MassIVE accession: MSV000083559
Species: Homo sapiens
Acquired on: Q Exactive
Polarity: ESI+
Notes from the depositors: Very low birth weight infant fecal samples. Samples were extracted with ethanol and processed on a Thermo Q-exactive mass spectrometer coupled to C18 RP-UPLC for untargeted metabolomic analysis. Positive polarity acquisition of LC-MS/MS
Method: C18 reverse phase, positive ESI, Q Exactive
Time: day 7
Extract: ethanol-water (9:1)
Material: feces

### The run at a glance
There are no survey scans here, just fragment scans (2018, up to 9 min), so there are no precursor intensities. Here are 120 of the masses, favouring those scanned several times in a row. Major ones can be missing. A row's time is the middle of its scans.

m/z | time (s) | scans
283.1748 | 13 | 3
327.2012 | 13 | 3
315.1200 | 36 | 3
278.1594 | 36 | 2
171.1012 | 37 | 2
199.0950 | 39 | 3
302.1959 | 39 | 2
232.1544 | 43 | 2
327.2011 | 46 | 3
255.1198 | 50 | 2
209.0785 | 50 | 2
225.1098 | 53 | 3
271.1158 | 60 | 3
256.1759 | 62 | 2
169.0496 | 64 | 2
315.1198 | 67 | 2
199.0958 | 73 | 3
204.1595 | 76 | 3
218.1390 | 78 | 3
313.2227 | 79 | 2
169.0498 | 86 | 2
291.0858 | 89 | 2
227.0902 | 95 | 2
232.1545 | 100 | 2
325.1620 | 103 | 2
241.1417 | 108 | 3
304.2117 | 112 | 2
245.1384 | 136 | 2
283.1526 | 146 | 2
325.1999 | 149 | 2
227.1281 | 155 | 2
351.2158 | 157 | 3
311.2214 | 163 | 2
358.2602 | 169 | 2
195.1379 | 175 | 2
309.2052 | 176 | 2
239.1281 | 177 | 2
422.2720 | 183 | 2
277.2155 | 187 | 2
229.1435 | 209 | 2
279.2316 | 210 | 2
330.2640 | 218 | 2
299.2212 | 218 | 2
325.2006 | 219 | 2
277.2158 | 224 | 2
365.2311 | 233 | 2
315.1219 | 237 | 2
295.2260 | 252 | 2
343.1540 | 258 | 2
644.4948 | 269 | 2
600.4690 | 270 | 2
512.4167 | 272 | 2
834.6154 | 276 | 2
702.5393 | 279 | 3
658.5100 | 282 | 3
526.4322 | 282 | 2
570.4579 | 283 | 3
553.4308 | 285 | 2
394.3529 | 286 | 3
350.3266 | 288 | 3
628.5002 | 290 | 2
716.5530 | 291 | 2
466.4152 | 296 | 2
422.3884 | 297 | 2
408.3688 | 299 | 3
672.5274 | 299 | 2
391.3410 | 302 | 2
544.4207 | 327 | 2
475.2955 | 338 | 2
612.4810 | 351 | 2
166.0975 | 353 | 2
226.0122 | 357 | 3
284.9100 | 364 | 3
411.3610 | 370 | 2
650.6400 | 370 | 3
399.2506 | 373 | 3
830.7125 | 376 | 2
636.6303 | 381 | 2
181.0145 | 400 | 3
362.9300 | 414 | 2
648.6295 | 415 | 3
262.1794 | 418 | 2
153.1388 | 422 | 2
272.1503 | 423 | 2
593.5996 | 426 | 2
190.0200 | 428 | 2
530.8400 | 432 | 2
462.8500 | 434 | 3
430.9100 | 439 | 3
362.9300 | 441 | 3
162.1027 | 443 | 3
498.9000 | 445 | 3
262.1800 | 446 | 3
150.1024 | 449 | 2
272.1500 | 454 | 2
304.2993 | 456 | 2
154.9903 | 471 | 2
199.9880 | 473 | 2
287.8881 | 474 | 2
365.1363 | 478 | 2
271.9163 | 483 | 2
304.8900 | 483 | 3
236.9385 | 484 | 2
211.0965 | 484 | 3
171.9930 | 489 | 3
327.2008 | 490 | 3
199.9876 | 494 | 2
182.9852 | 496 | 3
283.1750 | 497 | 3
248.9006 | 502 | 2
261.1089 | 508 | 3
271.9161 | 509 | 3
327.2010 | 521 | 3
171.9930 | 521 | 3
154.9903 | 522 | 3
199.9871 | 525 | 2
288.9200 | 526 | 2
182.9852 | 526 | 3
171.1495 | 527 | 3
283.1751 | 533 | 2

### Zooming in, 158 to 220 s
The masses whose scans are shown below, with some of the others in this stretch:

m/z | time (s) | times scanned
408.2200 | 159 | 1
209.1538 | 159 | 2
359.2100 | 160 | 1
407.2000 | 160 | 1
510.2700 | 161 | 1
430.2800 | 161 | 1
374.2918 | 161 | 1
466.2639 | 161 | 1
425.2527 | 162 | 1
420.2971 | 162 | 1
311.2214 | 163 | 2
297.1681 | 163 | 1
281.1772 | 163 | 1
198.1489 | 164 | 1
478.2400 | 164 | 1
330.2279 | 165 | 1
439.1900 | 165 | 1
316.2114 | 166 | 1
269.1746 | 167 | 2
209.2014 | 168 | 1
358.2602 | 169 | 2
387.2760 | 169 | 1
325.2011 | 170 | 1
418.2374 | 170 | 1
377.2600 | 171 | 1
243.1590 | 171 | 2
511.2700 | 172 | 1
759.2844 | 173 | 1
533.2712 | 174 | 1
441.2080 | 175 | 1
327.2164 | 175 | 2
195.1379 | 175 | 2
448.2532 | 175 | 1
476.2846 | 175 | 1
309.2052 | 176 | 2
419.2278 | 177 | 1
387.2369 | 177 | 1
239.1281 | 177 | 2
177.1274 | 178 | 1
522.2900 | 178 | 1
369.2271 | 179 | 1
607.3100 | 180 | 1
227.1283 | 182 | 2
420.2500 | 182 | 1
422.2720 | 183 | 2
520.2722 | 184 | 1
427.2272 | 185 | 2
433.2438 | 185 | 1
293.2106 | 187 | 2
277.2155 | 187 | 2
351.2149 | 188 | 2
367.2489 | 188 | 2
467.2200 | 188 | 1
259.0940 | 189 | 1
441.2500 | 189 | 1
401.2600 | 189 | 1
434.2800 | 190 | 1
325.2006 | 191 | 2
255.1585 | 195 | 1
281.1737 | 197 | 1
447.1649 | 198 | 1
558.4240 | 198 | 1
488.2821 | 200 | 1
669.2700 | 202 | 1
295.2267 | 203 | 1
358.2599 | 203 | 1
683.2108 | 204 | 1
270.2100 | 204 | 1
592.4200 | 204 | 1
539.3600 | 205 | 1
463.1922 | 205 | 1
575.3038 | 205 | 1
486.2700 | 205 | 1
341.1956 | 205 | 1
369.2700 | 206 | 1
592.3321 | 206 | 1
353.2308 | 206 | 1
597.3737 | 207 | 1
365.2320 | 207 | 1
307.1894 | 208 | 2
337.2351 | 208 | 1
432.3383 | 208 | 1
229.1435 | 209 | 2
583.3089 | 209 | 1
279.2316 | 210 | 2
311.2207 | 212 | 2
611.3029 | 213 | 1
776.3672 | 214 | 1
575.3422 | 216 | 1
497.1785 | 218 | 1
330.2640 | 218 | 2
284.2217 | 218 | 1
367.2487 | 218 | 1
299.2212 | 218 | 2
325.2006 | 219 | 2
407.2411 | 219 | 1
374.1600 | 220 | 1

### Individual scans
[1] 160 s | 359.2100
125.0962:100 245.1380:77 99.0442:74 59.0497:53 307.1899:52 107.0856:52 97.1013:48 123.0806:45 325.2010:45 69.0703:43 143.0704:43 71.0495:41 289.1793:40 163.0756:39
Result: Small ions: 107.0856 C8H11+, 97.1013 C7H13+, 71.0495 C4H7O+, 69.0703 C5H9+, 59.0497 C3H7O+.

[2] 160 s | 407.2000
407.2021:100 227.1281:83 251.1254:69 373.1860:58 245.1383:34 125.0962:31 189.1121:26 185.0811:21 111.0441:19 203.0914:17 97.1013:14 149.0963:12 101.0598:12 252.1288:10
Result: Small ions: 97.1013 C7H13+.

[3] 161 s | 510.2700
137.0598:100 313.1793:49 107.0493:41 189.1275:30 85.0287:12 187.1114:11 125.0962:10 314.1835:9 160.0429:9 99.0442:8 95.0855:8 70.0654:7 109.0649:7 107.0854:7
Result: C26H40NO9+; most likely C26H36O9 as [M+NH4]+. No structure assigned.
Annotated peaks:
- 85.0287 = C4H5O2+
- 95.0855 = C7H11+
- 99.0442 = C5H7O2+
- 107.0493 = C7H7O+
- 107.0854 = C8H11+
- 109.0649 = C7H9O+
- 125.0962 = C8H13O+
- 137.0598 = C8H9O2+
- 187.1114 = C13H15O+
- 189.1275 = C13H17O+
- 313.1793 = C20H25O3+

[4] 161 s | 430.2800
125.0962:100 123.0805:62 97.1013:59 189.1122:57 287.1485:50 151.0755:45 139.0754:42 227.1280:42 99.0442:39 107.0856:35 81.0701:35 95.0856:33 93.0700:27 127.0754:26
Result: C22H40NO7+; most likely C22H36O7 as [M+NH4]+. No structure assigned.
Annotated peaks:
- 81.0701 = C6H9+
- 93.0700 = C7H9+
- 95.0856 = C7H11+
- 97.1013 = C7H13+
- 99.0442 = C5H7O2+
- 107.0856 = C8H11+
- 123.0805 = C8H11O+
- 125.0962 = C8H13O+
- 127.0754 = C7H11O2+
- 139.0754 = C8H11O2+
- 151.0755 = C9H11O2+
- 189.1122 = C9H17O4+
- 227.1280 = C12H19O4+
- 287.1485 = C14H23O6+

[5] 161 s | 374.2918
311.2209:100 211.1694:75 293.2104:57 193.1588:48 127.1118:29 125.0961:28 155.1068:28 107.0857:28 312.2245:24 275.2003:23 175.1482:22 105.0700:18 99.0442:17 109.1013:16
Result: Ion formula probably C20H40NO5+. This scan alone may not settle the call.
Annotated peaks:
- 99.0442 = C5H7O2+
- 105.0700 = C8H9+
- 107.0857 = C8H11+
- 109.1013 = C8H13+
- 125.0961 = C8H13O+
- 127.1118 = C8H15O+
- 155.1068 = C9H15O2+
- 175.1482 = C13H19+
- 193.1588 = C13H21O+
- 211.1694 = C13H23O2+
- 275.2003 = C18H27O2+
- 293.2104 = C18H29O3+
- 311.2209 = C18H31O4+

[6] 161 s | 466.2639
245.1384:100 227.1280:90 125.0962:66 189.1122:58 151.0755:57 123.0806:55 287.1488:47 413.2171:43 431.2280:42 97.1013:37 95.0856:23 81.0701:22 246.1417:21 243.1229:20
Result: Ion formula probably C21H40NO10+.
Annotated peaks:
- 81.0701 = C6H9+
- 95.0856 = C7H11+
- 97.1013 = C7H13+
- 123.0806 = C8H11O+
- 125.0962 = C8H13O+
- 151.0755 = C9H11O2+
- 189.1122 = C9H17O4+
- 227.1280 = C12H19O4+
- 243.1229 = C12H19O5+
- 245.1384 = C12H21O5+
- 287.1488 = C14H23O6+
- 413.2171 = C21H33O8+ loss of 2 H2O + NH3
- 431.2280 = C21H35O9+ loss of H2O + NH3

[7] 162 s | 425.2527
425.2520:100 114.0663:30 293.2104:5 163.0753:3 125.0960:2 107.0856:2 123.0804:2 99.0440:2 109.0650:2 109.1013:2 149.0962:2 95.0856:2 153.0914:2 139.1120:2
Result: Mass differences fit C5H8O4 to 293.2104. Small ions: 139.1120 C9H15O+, 109.1013 C8H13+, 109.0650 C7H9O+, 107.0856 C8H11+, 95.0856 C7H11+.

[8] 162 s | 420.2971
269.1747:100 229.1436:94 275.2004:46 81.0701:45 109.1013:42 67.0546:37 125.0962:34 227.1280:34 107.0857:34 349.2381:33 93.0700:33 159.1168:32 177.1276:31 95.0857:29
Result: C21H42NO7+; most likely C21H38O7 as [M+NH4]+. No structure assigned. This scan alone may not settle the call.
Annotated peaks:
- 67.0546 = C5H7+
- 81.0701 = C6H9+
- 93.0700 = C7H9+
- 95.0857 = C7H11+
- 107.0857 = C8H11+
- 109.1013 = C8H13+
- 125.0962 = C8H13O+
- 159.1168 = C12H15+
- 177.1276 = C12H17O+
- 227.1280 = C12H19O4+
- 229.1436 = C12H21O4+
- 275.2004 = C18H27O2+
- 349.2381 = C21H33O4+

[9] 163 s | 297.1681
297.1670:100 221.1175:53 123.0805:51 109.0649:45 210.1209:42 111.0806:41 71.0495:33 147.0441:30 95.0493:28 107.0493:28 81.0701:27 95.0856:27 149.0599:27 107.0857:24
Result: Small ions: 107.0857 C8H11+, 95.0856 C7H11+, 81.0701 C6H9+, 71.0495 C4H7O+.

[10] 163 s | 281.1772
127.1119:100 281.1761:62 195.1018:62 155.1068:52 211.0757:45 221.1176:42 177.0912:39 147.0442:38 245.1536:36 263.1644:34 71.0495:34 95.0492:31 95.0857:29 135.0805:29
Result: Small ions: 95.0857 C7H11+, 71.0495 C4H7O+.

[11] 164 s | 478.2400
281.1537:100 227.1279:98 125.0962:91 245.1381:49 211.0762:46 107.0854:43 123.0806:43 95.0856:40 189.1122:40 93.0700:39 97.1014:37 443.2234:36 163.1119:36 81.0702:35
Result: Small ions: 107.0854 C8H11+, 97.1014 C7H13+, 95.0856 C7H11+, 93.0700 C7H9+, 81.0702 C6H9+. Candidate ion formulas, none certain: C20H36N3O10+ 0.11.

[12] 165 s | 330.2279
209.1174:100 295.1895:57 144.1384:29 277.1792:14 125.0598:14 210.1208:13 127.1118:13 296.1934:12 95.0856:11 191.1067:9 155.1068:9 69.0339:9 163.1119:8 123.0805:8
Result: Ion formula C17H32NO5+; adduct and structure open.
Annotated peaks:
- 69.0339 = C4H5O+
- 95.0856 = C7H11+
- 123.0805 = C8H11O+
- 125.0598 = C7H9O2+
- 127.1118 = C8H15O+
- 155.1068 = C9H15O2+
- 163.1119 = C11H15O+
- 277.1792 = C17H25O3+ loss of 2 H2O + NH3
- 295.1895 = C17H27O4+ loss of H2O + NH3

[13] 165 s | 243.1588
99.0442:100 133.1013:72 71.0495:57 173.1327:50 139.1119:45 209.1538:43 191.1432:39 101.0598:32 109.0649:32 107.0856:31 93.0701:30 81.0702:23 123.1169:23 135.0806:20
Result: C13H23O4+; most likely C13H22O4 as [M+H]+. No structure assigned.
Annotated peaks:
- 71.0495 = C4H7O+
- 81.0702 = C6H9+
- 93.0701 = C7H9+
- 99.0442 = C5H7O2+
- 101.0598 = C5H9O2+
- 107.0856 = C8H11+
- 109.0649 = C7H9O+
- 123.1169 = C9H15+
- 133.1013 = C10H13+
- 139.1119 = C9H15O+

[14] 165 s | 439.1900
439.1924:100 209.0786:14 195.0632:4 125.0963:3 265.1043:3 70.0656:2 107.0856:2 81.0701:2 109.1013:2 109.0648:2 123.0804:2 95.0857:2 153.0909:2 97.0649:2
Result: Small ions: 109.1013 C8H13+, 107.0856 C8H11+, 95.0857 C7H11+, 81.0701 C6H9+, 70.0656 C4H8N+.

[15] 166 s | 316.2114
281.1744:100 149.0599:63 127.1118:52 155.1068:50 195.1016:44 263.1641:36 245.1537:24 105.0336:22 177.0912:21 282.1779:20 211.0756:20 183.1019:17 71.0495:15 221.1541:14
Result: C16H30NO5+; most likely C16H26O5 as [M+NH4]+. No structure assigned.
Annotated peaks:
- 71.0495 = C4H7O+
- 105.0336 = C7H5O+
- 127.1118 = C8H15O+
- 149.0599 = C9H9O2+
- 155.1068 = C9H15O2+
- 183.1019 = C10H15O3+
- 221.1541 = C14H21O2+
- 245.1537 = C16H21O2+
- 263.1641 = C16H23O3+ loss of 2 H2O + NH3
- 281.1744 = C16H25O4+ loss of H2O + NH3

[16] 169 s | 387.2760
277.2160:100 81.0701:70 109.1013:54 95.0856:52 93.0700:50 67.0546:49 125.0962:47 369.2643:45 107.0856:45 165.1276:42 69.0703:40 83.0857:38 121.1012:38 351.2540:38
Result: C21H39O6+; most likely C21H38O6 as [M+H]+. No structure assigned.
Annotated peaks:
- 67.0546 = C5H7+
- 69.0703 = C5H9+
- 81.0701 = C6H9+
- 83.0857 = C6H11+
- 93.0700 = C7H9+
- 95.0856 = C7H11+
- 107.0856 = C8H11+
- 109.1013 = C8H13+
- 121.1012 = C9H13+
- 125.0962 = C8H13O+
- 165.1276 = C11H17O+
- 277.2160 = C18H29O2+
- 351.2540 = C21H35O4+ loss of 2 H2O
- 369.2643 = C21H37O5+ loss of H2O

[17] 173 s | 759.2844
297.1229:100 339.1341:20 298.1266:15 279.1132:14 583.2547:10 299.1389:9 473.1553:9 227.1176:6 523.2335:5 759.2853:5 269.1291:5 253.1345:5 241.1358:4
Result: Ion formula C39H43N4O12+; adduct and structure open. Class: Tetrapyrroles and derivatives.
Annotated peaks:
- 227.1176 = C14H15N2O+
- 253.1345 = C16H17N2O+
- 269.1291 = C16H17N2O2+
- 279.1132 = C17H15N2O2+
- 297.1229 = C17H17N2O3+
- 299.1389 = C17H19N2O3+
- 339.1341 = C19H19N2O4+
- 473.1553 = C23H25N2O9+
- 759.2853 = C39H43N4O12+ (precursor)

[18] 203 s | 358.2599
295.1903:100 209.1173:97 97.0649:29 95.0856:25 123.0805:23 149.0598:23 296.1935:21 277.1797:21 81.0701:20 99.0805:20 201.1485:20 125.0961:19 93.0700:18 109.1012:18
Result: Ion formula probably C19H36NO5+.
Annotated peaks:
- 81.0701 = C6H9+
- 93.0700 = C7H9+
- 95.0856 = C7H11+
- 97.0649 = C6H9O+
- 99.0805 = C6H11O+
- 109.1012 = C8H13+
- 123.0805 = C8H11O+
- 125.0961 = C8H13O+
- 149.0598 = C9H9O2+
- 201.1485 = C11H21O3+
- 277.1797 = C17H25O3+
- 295.1903 = C17H27O4+

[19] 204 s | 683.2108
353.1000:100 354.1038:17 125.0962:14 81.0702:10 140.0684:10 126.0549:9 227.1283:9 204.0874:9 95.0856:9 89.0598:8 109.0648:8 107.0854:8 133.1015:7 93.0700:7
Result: Ion formula C36H36NaO12+; adduct and structure open.
Annotated peaks:
- 81.0702 = C6H9+
- 89.0598 = C4H9O2+
- 93.0700 = C7H9+
- 95.0856 = C7H11+
- 107.0854 = C8H11+
- 109.0648 = C7H9O+
- 125.0962 = C8H13O+
- 133.1015 = C10H13+
- 227.1283 = C12H19O4+
- 353.1000 = C18H18NaO6+

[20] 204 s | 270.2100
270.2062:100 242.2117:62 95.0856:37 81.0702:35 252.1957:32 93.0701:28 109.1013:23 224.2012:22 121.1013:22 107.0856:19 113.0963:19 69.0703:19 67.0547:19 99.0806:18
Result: Small ions: 69.0703 C5H9+, 67.0547 C5H7+.

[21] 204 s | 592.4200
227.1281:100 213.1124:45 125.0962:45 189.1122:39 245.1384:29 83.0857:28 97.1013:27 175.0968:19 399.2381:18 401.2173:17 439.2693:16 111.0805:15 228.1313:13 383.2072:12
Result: Candidate ion formulas, none certain: C34H58NO7+ 0.59. If C34H58NO7+: fragment formulas: 439.2693 C24H39O7+, 399.2381 C21H35O7+, 383.2072 C20H31O7+, 245.1384 C12H21O5+, 227.1281 C12H19O4+, 213.1124 C11H17O4+, 189.1122 C9H17O4+, 175.0968 C8H15O4+, 125.0962 C8H13O+, 111.0805 C7H11O+, 97.1013 C7H13+, 83.0857 C6H11+.

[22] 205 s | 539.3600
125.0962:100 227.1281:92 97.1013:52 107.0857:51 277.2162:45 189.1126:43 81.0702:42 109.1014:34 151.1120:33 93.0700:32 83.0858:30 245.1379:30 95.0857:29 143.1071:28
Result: Ion formula probably C30H51O8+.
Annotated peaks:
- 81.0702 = C6H9+
- 83.0858 = C6H11+
- 93.0700 = C7H9+
- 95.0857 = C7H11+
- 97.1013 = C7H13+
- 107.0857 = C8H11+
- 109.1014 = C8H13+
- 125.0962 = C8H13O+
- 143.1071 = C8H15O2+
- 151.1120 = C10H15O+
- 189.1126 = C9H17O4+
- 227.1281 = C12H19O4+
- 245.1379 = C12H21O5+
- 277.2162 = C18H29O2+

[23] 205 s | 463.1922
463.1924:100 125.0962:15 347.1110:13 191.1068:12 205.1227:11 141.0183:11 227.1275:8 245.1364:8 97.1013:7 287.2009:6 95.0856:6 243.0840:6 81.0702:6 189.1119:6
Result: C22H32NaO9+; most likely C22H32O9 as [M+Na]+. No structure assigned. This scan alone may not settle the call.
Annotated peaks:
- 81.0702 = C6H9+
- 95.0856 = C7H11+
- 97.1013 = C7H13+
- 125.0962 = C8H13O+
- 141.0183 = C6H5O4+
- 189.1119 = C9H17O4+
- 191.1068 = C12H15O2+
- 205.1227 = C13H17O2+
- 227.1275 = C12H19O4+
- 243.0840 = C9H16NaO6+
- 245.1364 = C10H22NaO5+
- 287.2009 = C19H27O2+
- 347.1110 = C16H20NaO7+
- 463.1924 = C22H32NaO9+ (precursor)

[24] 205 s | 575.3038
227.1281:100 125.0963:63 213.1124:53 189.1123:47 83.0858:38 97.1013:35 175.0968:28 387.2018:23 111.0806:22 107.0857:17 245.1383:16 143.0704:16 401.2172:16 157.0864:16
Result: Ion formula probably C28H47O12+.
Annotated peaks:
- 83.0858 = C6H11+
- 97.1013 = C7H13+
- 107.0857 = C8H11+
- 111.0806 = C7H11O+
- 125.0963 = C8H13O+
- 143.0704 = C7H11O3+
- 157.0864 = C8H13O3+
- 175.0968 = C8H15O4+
- 189.1123 = C9H17O4+
- 213.1124 = C11H17O4+
- 227.1281 = C12H19O4+
- 245.1383 = C12H21O5+
- 387.2018 = C19H31O8+
- 401.2172 = C20H33O8+

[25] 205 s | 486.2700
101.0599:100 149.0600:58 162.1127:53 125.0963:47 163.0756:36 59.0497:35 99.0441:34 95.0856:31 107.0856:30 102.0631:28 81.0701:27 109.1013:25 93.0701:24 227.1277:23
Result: Candidate ion formulas, none certain: C24H40NO9+ 0.51. If right, neutral C24H36O9, [M+NH4]+. If C24H40NO9+: fragments: 227.1277 C12H19O4+, 163.0756 C10H11O2+, 162.1127 C7H16NO3+, 149.0600 C9H9O2+, 125.0963 C8H13O+, 109.1013 C8H13+, 107.0856 C8H11+, 101.0599 C5H9O2+, 99.0441 C5H7O2+, 95.0856 C7H11+, 93.0701 C7H9+, 81.0701 C6H9+, 59.0497 C3H7O+.

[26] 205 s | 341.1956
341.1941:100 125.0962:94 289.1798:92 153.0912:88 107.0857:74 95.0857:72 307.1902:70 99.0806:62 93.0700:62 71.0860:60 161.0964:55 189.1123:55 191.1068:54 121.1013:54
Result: Ion formula probably C18H29O6+. This scan alone may not settle the call.
Annotated peaks:
- 71.0860 = C5H11+
- 93.0700 = C7H9+
- 95.0857 = C7H11+
- 99.0806 = C6H11O+
- 107.0857 = C8H11+
- 121.1013 = C9H13+
- 125.0962 = C8H13O+
- 153.0912 = C9H13O2+
- 161.0964 = C11H13O+
- 189.1123 = C9H17O4+
- 191.1068 = C12H15O2+
- 341.1941 = C18H29O6+ (precursor)

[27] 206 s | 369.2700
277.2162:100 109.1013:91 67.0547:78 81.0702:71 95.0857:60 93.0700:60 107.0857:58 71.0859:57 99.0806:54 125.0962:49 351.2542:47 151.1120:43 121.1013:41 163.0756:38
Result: Small ions: 151.1120 C10H15O+, 121.1013 C9H13+, 109.1013 C8H13+, 107.0857 C8H11+, 95.0857 C7H11+, 93.0700 C7H9+, 81.0702 C6H9+, 71.0859 C5H11+, 67.0547 C5H7+.

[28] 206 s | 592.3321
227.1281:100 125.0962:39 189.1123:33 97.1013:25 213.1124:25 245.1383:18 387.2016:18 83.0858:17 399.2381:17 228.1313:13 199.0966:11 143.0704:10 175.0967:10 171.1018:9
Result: Ion formula probably C28H50NO12+.
Annotated peaks:
- 83.0858 = C6H11+
- 97.1013 = C7H13+
- 125.0962 = C8H13O+
- 143.0704 = C7H11O3+
- 171.1018 = C9H15O3+
- 175.0967 = C8H15O4+
- 189.1123 = C9H17O4+
- 199.0966 = C10H15O4+
- 213.1124 = C11H17O4+
- 227.1281 = C12H19O4+
- 245.1383 = C12H21O5+
- 387.2016 = C19H31O8+
- 399.2381 = C21H35O7+

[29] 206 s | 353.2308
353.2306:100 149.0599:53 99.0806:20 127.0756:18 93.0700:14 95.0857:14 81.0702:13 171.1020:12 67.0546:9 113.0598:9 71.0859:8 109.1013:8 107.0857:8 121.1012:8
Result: Ion formula probably C18H34NaO5+.
Annotated peaks:
- 67.0546 = C5H7+
- 71.0859 = C5H11+
- 81.0702 = C6H9+
- 93.0700 = C7H9+
- 95.0857 = C7H11+
- 99.0806 = C6H11O+
- 107.0857 = C8H11+
- 109.1013 = C8H13+
- 113.0598 = C6H9O2+
- 121.1012 = C9H13+
- 127.0756 = C7H11O2+
- 149.0599 = C9H9O2+
- 171.1020 = C9H15O3+
- 353.2306 = C18H34NaO5+ (precursor)

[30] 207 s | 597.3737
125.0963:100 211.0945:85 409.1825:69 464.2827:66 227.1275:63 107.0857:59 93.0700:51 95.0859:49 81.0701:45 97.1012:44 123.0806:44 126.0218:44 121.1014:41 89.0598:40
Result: Small ions: 121.1014 C9H13+, 107.0857 C8H11+, 97.1012 C7H13+, 95.0859 C7H11+, 93.0700 C7H9+, 89.0598 C4H9O2+, 81.0701 C6H9+.

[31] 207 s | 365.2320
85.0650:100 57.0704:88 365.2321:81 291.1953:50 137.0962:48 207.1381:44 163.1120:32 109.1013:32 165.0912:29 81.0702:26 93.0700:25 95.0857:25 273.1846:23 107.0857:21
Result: Ion formula C21H33O5+; adduct and structure open. This scan alone may not settle the call.
Annotated peaks:
- 57.0704 = C4H9+
- 81.0702 = C6H9+
- 85.0650 = C5H9O+
- 93.0700 = C7H9+
- 95.0857 = C7H11+
- 107.0857 = C8H11+
- 109.1013 = C8H13+
- 137.0962 = C9H13O+
- 163.1120 = C11H15O+
- 165.0912 = C10H13O2+
- 207.1381 = C13H19O2+
- 273.1846 = C18H25O2+ loss of C3H8O3
- 291.1953 = C18H27O3+ loss of C3H6O2
- 365.2321 = C21H33O5+ (precursor)

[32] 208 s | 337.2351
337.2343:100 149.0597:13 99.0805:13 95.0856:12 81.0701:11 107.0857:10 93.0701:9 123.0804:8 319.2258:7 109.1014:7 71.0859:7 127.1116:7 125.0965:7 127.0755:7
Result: C18H34NaO4+; most likely C18H34O4 as [M+Na]+. No structure assigned.
Annotated peaks:
- 71.0859 = C5H11+
- 81.0701 = C6H9+
- 93.0701 = C7H9+
- 95.0856 = C7H11+
- 99.0805 = C6H11O+
- 107.0857 = C8H11+
- 109.1014 = C8H13+
- 123.0804 = C8H11O+
- 125.0965 = C8H13O+
- 127.0755 = C7H11O2+
- 127.1116 = C8H15O+
- 319.2258 = C18H32NaO3+ loss of H2O
- 337.2343 = C18H34NaO4+ (precursor)

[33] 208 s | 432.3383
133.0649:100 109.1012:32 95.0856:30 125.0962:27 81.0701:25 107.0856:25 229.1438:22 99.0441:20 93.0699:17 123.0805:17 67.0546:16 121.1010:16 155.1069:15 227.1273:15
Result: Small ions: 121.1010 C9H13+, 109.1012 C8H13+, 107.0856 C8H11+, 95.0856 C7H11+, 93.0699 C7H9+, 81.0701 C6H9+, 67.0546 C5H7+.

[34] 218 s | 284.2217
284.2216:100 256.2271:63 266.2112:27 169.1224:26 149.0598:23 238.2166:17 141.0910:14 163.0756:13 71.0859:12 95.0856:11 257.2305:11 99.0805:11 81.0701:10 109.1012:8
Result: Ion formula C16H30NO3+; adduct and structure open.
Annotated peaks:
- 71.0859 = C5H11+
- 81.0701 = C6H9+
- 95.0856 = C7H11+
- 99.0805 = C6H11O+
- 109.1012 = C8H13+
- 141.0910 = C8H13O2+
- 149.0598 = C9H9O2+
- 169.1224 = C10H17O2+
- 238.2166 = C15H28NO+ loss of CH2O2
- 256.2271 = C15H30NO2+ loss of CO
- 266.2112 = C16H28NO2+ loss of H2O
- 284.2216 = C16H30NO3+ (precursor)

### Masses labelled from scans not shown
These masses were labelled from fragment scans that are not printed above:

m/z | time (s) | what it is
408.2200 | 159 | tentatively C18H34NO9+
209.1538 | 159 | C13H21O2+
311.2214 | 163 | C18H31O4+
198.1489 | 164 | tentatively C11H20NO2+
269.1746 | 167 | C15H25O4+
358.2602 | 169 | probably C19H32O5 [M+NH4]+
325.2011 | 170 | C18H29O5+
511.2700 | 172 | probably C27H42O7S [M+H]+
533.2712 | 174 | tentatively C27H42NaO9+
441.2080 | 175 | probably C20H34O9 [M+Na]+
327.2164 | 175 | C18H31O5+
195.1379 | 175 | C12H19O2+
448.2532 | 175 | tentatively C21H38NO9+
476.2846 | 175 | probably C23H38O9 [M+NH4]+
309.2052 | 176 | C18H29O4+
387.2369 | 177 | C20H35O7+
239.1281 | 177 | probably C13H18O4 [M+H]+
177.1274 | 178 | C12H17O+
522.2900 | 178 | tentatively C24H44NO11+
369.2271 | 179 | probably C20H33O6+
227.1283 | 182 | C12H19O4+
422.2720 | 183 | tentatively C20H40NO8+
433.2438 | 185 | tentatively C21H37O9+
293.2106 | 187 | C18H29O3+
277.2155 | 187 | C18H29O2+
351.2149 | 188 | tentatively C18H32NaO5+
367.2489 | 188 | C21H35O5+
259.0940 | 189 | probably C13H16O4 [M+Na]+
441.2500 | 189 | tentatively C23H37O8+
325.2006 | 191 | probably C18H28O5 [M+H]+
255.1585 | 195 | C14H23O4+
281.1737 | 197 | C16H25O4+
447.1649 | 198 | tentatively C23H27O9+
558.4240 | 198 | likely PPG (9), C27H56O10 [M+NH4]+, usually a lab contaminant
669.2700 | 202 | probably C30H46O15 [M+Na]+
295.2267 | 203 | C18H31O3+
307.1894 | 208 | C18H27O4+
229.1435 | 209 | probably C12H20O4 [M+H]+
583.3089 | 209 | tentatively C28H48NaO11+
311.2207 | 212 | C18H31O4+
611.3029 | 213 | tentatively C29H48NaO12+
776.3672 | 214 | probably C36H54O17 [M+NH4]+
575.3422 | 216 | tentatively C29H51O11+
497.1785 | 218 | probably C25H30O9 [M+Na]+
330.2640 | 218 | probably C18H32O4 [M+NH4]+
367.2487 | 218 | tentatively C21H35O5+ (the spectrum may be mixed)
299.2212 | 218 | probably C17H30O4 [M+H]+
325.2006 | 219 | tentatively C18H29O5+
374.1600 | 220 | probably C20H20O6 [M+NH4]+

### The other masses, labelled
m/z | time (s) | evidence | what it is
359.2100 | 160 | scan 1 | unlabelled
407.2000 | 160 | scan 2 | unlabelled
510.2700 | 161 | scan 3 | probably C26H36O9 [M+NH4]+
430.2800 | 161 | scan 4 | probably C22H36O7 [M+NH4]+
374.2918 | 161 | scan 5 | tentatively C20H40NO5+
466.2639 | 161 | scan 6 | tentatively C21H40NO10+
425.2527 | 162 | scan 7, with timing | probably [M+Na]+ of the molecule that gives 420.2971 (C21H38O7)
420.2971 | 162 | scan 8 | probably C21H38O7 [M+NH4]+
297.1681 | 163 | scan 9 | unlabelled
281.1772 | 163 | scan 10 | unlabelled
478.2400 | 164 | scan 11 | unlabelled
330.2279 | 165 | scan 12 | C17H32NO5+
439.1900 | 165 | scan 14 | unlabelled
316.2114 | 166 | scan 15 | probably C16H26O5 [M+NH4]+
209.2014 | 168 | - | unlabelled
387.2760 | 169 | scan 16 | probably C21H38O6 [M+H]+
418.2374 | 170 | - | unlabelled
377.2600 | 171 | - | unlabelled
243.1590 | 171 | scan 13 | probably C13H22O4 [M+H]+
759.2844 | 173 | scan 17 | C39H43N4O12+
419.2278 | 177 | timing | probably [M+H]+ of the molecule that gives 441.2080 (C20H34O9)
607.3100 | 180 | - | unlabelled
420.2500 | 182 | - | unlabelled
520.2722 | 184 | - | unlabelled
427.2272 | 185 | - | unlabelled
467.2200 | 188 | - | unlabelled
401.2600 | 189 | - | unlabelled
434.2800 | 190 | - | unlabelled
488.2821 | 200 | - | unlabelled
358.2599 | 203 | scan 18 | tentatively C19H36NO5+
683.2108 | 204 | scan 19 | C36H36NaO12+
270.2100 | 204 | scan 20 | unlabelled
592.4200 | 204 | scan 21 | unlabelled
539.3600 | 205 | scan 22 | tentatively C30H51O8+
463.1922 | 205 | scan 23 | probably C22H32O9 [M+Na]+
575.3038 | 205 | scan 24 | tentatively C28H47O12+
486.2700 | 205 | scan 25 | unlabelled
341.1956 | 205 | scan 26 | tentatively C18H29O6+
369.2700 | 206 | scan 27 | unlabelled
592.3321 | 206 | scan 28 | tentatively C28H50NO12+
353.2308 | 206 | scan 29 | tentatively C18H34NaO5+
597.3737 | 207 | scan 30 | unlabelled
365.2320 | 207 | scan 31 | probably C21H33O5+
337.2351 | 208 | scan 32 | probably C18H34O4 [M+Na]+
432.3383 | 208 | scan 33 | unlabelled
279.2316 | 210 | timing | probably [M+H-2H2O]+ of the molecule that gives 337.2351 (C18H34O4)
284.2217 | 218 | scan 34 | C16H30NO3+
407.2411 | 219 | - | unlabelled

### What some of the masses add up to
- At 162 s, 2 masses probably come from one molecule, C21H38O7: 420.2971 [M+NH4]+ and 425.2527 [M+Na]+.
- At 175 s, 2 masses probably come from one molecule, C20H34O9: 441.2080 [M+Na]+ and 419.2278 [M+H]+.
- At 208 s, 2 masses probably come from one molecule, C18H34O4: 337.2351 [M+Na]+ and 279.2316 [M+H-2H2O]+.